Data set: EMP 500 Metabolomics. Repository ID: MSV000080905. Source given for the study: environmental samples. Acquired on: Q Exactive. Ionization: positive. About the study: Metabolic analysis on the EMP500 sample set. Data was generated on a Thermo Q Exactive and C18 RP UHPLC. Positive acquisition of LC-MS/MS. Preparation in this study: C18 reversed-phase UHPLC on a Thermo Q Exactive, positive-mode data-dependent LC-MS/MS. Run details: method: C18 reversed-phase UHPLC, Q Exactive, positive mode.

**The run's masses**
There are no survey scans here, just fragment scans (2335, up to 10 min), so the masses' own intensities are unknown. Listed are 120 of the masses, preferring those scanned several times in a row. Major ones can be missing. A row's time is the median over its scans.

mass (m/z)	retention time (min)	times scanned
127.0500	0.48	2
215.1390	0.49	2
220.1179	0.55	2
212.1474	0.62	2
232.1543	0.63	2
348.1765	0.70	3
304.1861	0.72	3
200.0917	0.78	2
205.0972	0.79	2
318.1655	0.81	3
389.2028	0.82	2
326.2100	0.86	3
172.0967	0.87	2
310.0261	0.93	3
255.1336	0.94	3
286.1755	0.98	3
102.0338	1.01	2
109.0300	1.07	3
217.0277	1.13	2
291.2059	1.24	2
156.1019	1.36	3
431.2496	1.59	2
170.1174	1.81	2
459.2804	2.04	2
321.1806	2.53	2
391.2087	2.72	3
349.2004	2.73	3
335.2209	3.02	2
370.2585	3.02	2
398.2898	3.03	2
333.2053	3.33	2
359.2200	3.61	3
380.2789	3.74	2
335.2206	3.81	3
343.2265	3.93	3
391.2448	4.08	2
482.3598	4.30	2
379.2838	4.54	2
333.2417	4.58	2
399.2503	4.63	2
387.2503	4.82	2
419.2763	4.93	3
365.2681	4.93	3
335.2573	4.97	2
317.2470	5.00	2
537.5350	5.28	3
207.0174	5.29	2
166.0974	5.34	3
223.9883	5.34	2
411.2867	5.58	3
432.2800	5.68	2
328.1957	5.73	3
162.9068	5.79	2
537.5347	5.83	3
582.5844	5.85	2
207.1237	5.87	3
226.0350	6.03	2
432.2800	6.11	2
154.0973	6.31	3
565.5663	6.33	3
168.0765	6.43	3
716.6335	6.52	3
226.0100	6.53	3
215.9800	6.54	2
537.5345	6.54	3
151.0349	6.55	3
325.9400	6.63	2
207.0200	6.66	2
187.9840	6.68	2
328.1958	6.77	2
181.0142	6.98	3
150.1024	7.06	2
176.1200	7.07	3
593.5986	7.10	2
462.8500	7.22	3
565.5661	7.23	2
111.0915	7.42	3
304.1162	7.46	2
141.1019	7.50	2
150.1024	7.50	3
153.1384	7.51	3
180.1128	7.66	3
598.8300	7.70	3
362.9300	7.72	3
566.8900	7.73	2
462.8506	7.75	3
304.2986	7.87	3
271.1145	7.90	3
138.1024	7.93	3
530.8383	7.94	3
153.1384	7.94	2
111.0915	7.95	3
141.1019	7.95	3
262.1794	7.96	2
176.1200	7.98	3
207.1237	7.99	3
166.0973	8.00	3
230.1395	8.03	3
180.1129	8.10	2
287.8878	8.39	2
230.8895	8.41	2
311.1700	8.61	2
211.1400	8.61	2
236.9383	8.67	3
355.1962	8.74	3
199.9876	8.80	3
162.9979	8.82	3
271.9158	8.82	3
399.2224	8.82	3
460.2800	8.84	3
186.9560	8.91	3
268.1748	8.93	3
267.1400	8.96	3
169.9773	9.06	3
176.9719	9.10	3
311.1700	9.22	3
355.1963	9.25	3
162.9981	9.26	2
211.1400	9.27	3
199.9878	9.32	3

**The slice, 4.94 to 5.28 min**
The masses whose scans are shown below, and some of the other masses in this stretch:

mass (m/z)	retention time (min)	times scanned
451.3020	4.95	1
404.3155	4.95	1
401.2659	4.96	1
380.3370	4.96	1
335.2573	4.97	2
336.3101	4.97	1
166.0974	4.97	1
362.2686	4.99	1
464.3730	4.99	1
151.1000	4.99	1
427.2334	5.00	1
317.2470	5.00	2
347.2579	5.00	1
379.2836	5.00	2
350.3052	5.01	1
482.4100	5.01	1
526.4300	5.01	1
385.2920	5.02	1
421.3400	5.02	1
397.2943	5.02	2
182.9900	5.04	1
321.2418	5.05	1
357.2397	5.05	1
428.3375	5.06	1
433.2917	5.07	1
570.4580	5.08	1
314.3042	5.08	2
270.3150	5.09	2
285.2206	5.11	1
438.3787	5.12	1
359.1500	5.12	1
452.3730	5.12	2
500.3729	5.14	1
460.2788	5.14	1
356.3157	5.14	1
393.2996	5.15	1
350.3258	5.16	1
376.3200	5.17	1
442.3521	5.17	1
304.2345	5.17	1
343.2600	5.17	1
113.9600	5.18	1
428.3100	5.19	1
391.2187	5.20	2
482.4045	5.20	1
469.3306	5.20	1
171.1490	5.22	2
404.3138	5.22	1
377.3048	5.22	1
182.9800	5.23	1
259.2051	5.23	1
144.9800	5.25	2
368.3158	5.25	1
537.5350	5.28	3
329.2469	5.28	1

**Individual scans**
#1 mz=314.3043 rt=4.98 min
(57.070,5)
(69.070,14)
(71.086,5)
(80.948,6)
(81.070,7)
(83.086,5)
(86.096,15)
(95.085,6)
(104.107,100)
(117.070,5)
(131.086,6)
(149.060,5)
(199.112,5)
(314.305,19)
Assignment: Assigned ions: 104.107 C5H14NO+, 86.096 C5H12N+, 69.070 C5H9+. C19H40NO2+; most likely C19H39NO2 as [M+H]+. No structure assigned.
Ranked candidates for C19H39NO2 [M+H]+: N-[(2R)-1-hydroxy-3-methylbutan-2-yl]tetradecanamide, CCCCCCCCCCCCCC(=O)NC(CO)C(C)C 0.16; something else 0.84

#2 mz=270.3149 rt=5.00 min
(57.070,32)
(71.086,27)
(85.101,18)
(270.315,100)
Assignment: Composition C18H40N+; not identified further. Likely class: Organonitrogen compounds.

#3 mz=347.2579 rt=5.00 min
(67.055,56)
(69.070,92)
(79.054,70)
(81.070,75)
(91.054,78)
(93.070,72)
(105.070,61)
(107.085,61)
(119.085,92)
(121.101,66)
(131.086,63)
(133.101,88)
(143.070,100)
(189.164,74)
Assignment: Composition C22H35O3+; not identified further.

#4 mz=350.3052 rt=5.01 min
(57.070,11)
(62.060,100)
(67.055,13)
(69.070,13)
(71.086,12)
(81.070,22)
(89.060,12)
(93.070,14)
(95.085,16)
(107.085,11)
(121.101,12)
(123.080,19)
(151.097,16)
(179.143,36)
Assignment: Level 3: NAE 20:3 | C22H39NO2 | [M+H]+.

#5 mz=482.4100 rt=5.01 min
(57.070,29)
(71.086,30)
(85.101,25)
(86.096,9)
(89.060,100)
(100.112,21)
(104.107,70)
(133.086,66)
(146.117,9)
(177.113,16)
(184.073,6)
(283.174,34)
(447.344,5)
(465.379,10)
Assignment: Fragments with one fitting formula: 133.086 C6H13O3+, 104.107 C5H14NO+, 89.060 C4H9O2+, 71.086 C5H11+, 57.070 C4H9+. Often a marker: 133.086 (polyethylene glycol unit), 104.107 (choline), 89.060 (polyethylene glycol unit); isomers are possible. No confident formula. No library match.

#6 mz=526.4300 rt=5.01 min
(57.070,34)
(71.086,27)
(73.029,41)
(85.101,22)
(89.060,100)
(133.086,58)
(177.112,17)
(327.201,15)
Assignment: [M+NH4]+ of C27H56O8; a weak lead is CCCCCCCCCCCCCOCCOCCOCCOCCOCCOCCOCCO or something close to it. Likely class: Organooxygen compounds.

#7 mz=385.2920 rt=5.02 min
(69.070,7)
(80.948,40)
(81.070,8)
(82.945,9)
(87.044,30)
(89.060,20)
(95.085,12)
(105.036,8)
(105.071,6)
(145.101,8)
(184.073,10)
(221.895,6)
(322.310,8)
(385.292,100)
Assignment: Composition C20H42NaO5+; not identified further. Likely class: Organooxygen compounds. This ion alone may not settle the call.

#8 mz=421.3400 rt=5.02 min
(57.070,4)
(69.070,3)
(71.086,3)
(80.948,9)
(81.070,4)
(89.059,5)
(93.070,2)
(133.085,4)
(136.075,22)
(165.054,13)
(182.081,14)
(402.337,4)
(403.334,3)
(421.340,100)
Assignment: C23H46N2NaO3+; most likely C23H46N2O3 as [M+Na]+. No structure assigned. This ion alone may not settle the call.

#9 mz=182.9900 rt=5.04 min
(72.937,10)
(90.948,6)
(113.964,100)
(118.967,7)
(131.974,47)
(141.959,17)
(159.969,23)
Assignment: Likely inorganic or metal-containing ion.

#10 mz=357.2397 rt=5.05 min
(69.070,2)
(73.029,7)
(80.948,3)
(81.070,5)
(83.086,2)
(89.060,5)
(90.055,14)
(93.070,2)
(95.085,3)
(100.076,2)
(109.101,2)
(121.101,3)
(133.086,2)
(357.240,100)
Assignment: Tentative composition C21H34NaO3+.

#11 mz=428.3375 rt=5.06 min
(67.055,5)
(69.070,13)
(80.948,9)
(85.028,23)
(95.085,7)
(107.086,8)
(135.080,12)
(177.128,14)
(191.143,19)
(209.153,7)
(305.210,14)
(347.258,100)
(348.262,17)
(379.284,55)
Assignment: C24H46NO5+; most likely C24H42O5 as [M+NH4]+. No structure assigned.

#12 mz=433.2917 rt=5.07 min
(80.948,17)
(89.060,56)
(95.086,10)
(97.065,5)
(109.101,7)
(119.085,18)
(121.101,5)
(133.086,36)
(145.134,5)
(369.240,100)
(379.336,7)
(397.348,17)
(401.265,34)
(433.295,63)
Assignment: Comes out with scan 11, and the two masses fit one molecule, C24H42O5, as [M+NH4]+ there and [M+Na]+ here. The ion is then C24H42NaO5+.

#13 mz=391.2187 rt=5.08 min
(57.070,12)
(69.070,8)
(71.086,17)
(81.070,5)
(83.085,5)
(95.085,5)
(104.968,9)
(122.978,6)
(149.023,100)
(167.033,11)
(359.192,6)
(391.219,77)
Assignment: Fragments with one fitting formula: 83.085 C6H11+, 71.086 C5H11+, 69.070 C5H9+, 57.070 C4H9+. No confident formula. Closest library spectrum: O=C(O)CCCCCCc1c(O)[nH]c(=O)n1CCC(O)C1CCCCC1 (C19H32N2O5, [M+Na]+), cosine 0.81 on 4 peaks; too weak to name it.

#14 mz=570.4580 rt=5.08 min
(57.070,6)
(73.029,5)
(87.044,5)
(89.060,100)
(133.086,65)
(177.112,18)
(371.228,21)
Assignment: Peaks explained: 371.228 C16H35O9+, 133.086 C6H13O3+, 89.060 C4H9O2+. C29H64NO9+; most likely C29H60O9 as [M+NH4]+. No structure assigned. Likely class: Organooxygen compounds.
Ranked candidates for C29H60O9 [M+NH4]+: CCCCCCCCCCCC(C)OCCOCCOCCOCCOCCOCCOCCOCCO 0.26; CCCCCCCCCCCCCOCCOCCOCCOCCOCCOCCOCCOCCO 0.14; CCCCCCCCCCC(CC)OCCOCCOCCOCCOCCOCCOCCOCCO (in silico) 0.04; CCCCCCC(CCCCCC)OCCOCCOCCOCCOCCOCCOCCOCCO (in silico) 0.03; something else 0.53

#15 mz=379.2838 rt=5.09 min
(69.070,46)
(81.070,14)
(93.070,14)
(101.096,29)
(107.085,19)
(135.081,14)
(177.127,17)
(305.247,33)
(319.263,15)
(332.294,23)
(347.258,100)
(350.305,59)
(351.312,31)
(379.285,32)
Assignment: Composition C23H39O4+; not identified further.

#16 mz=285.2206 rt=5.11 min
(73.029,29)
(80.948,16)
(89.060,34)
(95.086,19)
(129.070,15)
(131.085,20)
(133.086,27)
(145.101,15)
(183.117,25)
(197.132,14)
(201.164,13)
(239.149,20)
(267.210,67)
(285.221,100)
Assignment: Composition C20H29O+; not identified further.

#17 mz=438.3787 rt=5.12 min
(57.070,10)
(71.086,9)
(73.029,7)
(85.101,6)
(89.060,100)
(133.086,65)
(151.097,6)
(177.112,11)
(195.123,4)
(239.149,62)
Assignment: Fragments: 239.149 C10H23O6+, 57.070 C4H9+. C23H52NO6+; most likely C23H48O6 as [M+NH4]+. No structure assigned. Likely class: Organooxygen compounds.
Ranked candidates for C23H48O6 [M+NH4]+: 2-[2-[2-[2-(2-tridecoxyethoxy)ethoxy]ethoxy]ethoxy]ethanol, CCCCCCCCCCCCCOCCOCCOCCOCCOCCO 0.20; CCCCCCCCCCCC(C)OCCOCCOCCOCCOCCO (in silico) 0.11; something else 0.69

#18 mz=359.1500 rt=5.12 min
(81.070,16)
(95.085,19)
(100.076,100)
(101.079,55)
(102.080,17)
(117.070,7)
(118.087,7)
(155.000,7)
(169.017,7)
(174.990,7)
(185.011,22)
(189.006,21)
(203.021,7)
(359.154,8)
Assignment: Fragments with one fitting formula: 118.087 C5H12NO2+, 117.070 C9H9+, 100.076 C5H10NO+, 95.085 C7H11+, 81.070 C6H9+. No confident formula. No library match.

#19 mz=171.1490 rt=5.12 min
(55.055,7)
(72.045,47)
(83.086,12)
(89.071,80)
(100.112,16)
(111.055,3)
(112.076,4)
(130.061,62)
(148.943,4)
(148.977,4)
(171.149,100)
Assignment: Fragments: 100.112 C6H14N+, 89.071 C3H9N2O+, 72.045 C3H6NO+. C9H19N2O+; most likely C9H18N2O as [M+H]+. No structure assigned.

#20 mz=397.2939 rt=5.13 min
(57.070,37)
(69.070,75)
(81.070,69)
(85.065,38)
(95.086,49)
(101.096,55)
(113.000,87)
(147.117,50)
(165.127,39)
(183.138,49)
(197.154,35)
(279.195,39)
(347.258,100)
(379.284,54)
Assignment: Precursor loses H2O to 379.284. Peaks explained: 347.258 C22H35O3+, 101.096 C6H13O+, 81.070 C6H9+, 69.070 C5H9+. C23H41O5+; most likely C23H40O5 as [M+H]+. No structure assigned.

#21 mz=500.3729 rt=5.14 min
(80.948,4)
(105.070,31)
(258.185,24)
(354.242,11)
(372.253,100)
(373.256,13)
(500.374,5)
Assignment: Tentative composition C31H50NO4+.

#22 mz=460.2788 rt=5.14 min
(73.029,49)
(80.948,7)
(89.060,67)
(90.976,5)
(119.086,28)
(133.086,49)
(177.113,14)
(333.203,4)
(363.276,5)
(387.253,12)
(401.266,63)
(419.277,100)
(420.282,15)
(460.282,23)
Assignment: Tentative composition C21H44NNaO6P+. This ion alone may not settle the call.

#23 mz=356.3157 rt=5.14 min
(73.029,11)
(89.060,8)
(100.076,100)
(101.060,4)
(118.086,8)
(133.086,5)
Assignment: C21H42NO3+; most likely C21H41NO3 as [M+H]+. No structure assigned. Likely class: Carboxylic acids and derivatives.

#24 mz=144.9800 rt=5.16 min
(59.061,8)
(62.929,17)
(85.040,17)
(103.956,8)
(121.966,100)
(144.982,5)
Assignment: Likely inorganic or metal-containing ion. This scan alone may not settle the call.

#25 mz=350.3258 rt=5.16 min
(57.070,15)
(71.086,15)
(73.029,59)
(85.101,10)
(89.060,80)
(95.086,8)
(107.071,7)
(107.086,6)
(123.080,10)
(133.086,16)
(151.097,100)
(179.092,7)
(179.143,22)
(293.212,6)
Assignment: [M+NH4]+ of C19H40O4; a weak lead is 2-[2-(2-tridecoxyethoxy)ethoxy]ethanol, CCCCCCCCCCCCCOCCOCCOCCO or something close to it. Likely class: Organooxygen compounds.

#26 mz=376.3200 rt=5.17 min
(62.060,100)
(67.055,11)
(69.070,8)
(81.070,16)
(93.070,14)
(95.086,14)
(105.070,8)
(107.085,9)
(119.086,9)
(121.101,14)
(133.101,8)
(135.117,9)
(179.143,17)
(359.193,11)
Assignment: Assigned ions: 179.143 C12H19O+, 121.101 C9H13+, 95.086 C7H11+, 93.070 C7H9+, 81.070 C6H9+, 62.060 C2H8NO+. Fragments are those of a N-acylethanolamine. Mass fits NAE 22:4, C24H41NO2, as [M+H]+.

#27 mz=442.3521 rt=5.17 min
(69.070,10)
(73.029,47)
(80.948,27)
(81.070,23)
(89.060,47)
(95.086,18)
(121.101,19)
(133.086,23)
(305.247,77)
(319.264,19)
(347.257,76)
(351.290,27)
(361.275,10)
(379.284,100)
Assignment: Precursor loses C3H9NO2 to 351.290. Tentative composition C25H48NO5+.

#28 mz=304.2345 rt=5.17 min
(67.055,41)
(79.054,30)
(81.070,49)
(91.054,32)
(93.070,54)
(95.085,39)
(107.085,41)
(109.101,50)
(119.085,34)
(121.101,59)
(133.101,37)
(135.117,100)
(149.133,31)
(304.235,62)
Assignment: Tentative composition C20H31O2+. The selected precursor is its M+1 isotope peak.

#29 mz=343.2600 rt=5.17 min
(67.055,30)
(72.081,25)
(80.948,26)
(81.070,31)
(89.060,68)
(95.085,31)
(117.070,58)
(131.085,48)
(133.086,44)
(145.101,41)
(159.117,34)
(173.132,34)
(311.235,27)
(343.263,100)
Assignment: Precursor loses CH4O to 311.235. Tentative composition C23H35O2+.

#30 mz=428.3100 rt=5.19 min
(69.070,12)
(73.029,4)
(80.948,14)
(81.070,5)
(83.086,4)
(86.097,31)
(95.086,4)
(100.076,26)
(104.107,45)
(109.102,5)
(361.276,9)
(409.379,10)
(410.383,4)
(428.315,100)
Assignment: Fragments with one fitting formula: 109.102 C8H13+, 104.107 C5H14NO+, 100.076 C5H10NO+, 86.097 C5H12N+, 69.070 C5H9+. Often a marker: 104.107 (choline), 86.097 (leucine or isoleucine immonium); isomers are possible. Candidate ion formulas, none certain: C22H42N3O5+ 0.15. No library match.

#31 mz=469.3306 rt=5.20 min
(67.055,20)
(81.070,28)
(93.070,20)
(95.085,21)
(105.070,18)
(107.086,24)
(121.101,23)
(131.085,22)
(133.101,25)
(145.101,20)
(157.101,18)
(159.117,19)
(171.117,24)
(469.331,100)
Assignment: Fragments: 133.101 C10H13+, 107.086 C8H11+, 81.070 C6H9+. Composition C30H45O4+; not identified further.

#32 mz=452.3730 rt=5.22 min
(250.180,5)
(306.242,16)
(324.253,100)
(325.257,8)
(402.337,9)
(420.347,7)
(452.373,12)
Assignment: Assigned ions: 402.337 C26H44NO2+, 324.253 C19H34NO3+, 306.242 C19H32NO2+. Composition C27H50NO4+; not identified further.

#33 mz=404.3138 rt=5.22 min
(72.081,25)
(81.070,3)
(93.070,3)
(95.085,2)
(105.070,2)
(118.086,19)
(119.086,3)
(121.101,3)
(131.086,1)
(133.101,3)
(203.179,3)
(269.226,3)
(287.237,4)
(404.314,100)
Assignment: C25H42NO3+; most likely C25H41NO3 as [M+H]+. No structure assigned. Likely class: Carboxylic acids and derivatives.

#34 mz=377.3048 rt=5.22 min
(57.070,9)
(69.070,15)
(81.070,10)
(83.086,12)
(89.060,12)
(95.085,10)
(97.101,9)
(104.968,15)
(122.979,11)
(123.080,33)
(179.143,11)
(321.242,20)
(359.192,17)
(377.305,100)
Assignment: Composition C24H41O3+; not identified further.
Ranked candidates for C24H40O3 [M+H]+: CCCCCc1oc(C=CCCCCCCCCCCC(=O)O)c(C)c1C (in silico) 0.17; something else 0.83

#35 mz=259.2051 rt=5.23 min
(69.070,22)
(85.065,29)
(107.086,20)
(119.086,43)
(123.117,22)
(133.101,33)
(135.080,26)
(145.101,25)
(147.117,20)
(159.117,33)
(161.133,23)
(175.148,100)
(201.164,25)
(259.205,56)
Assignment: Composition C18H27O+; not identified further. Likely class: Prenol lipids.

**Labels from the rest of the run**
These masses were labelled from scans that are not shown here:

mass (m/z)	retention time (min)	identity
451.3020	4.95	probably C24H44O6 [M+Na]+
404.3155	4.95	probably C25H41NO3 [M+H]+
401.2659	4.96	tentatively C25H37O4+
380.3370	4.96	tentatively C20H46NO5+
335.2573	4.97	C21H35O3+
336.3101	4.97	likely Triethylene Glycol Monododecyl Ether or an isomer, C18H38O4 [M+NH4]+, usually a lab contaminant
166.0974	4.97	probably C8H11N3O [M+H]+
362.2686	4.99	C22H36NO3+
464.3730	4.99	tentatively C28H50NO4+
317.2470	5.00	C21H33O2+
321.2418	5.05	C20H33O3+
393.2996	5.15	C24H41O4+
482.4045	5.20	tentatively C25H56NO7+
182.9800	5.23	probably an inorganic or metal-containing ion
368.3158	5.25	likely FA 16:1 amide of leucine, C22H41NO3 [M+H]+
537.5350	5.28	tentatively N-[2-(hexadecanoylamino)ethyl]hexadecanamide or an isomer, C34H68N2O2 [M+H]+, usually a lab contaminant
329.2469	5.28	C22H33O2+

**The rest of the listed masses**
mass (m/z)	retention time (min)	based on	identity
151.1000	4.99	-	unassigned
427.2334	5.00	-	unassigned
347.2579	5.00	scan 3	C22H35O3+
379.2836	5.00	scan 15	C23H39O4+
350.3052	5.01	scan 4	NAE 20:3, C22H39NO2 [M+H]+
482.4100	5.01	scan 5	unassigned
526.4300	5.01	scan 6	tentatively CCCCCCCCCCCCCOCCOCCOCCOCCOCCOCCOCCO or an isomer, C27H56O8 [M+NH4]+, usually a lab contaminant
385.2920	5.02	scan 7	probably C20H42NaO5+
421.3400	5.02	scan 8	probably C23H46N2O3 [M+Na]+
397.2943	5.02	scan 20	probably C23H40O5 [M+H]+
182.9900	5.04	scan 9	probably an inorganic or metal-containing ion
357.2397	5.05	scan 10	tentatively C21H34NaO3+
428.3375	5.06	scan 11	probably C24H42O5 [M+NH4]+
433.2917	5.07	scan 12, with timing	probably [M+Na]+ of the molecule that gives 428.3375 (C24H42O5)
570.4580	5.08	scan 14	probably C29H60O9 [M+NH4]+
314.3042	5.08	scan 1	probably C19H39NO2 [M+H]+
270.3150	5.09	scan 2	C18H40N+
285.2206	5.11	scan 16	C20H29O+
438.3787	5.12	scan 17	probably C23H48O6 [M+NH4]+
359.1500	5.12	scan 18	unassigned
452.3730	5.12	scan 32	C27H50NO4+
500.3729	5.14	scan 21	tentatively C31H50NO4+
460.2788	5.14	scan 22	tentatively C21H44NNaO6P+
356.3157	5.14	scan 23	probably C21H41NO3 [M+H]+
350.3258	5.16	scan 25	tentatively 2-[2-(2-tridecoxyethoxy)ethoxy]ethanol or an isomer, C19H40O4 [M+NH4]+, usually a lab contaminant
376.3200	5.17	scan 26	NAE 22:4, C24H41NO2 [M+H]+
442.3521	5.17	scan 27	tentatively C25H48NO5+
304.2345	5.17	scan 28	perhaps an isotope peak of C20H31O2+
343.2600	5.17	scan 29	tentatively C23H35O2+
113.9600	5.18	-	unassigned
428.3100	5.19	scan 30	unassigned
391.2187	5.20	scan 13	unassigned
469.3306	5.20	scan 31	C30H45O4+
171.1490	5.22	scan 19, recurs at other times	probably C9H18N2O [M+H]+ (perhaps background, or a peak's tail)
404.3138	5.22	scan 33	probably C25H41NO3 [M+H]+
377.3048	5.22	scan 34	C24H41O3+
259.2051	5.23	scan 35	C18H27O+
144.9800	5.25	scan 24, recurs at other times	probably an inorganic or metal-containing ion (perhaps background, or a peak's tail)

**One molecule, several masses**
- At 5.06 min, 2 masses probably come from one molecule, C24H42O5: 428.3375 [M+NH4]+ and 433.2917 [M+Na]+.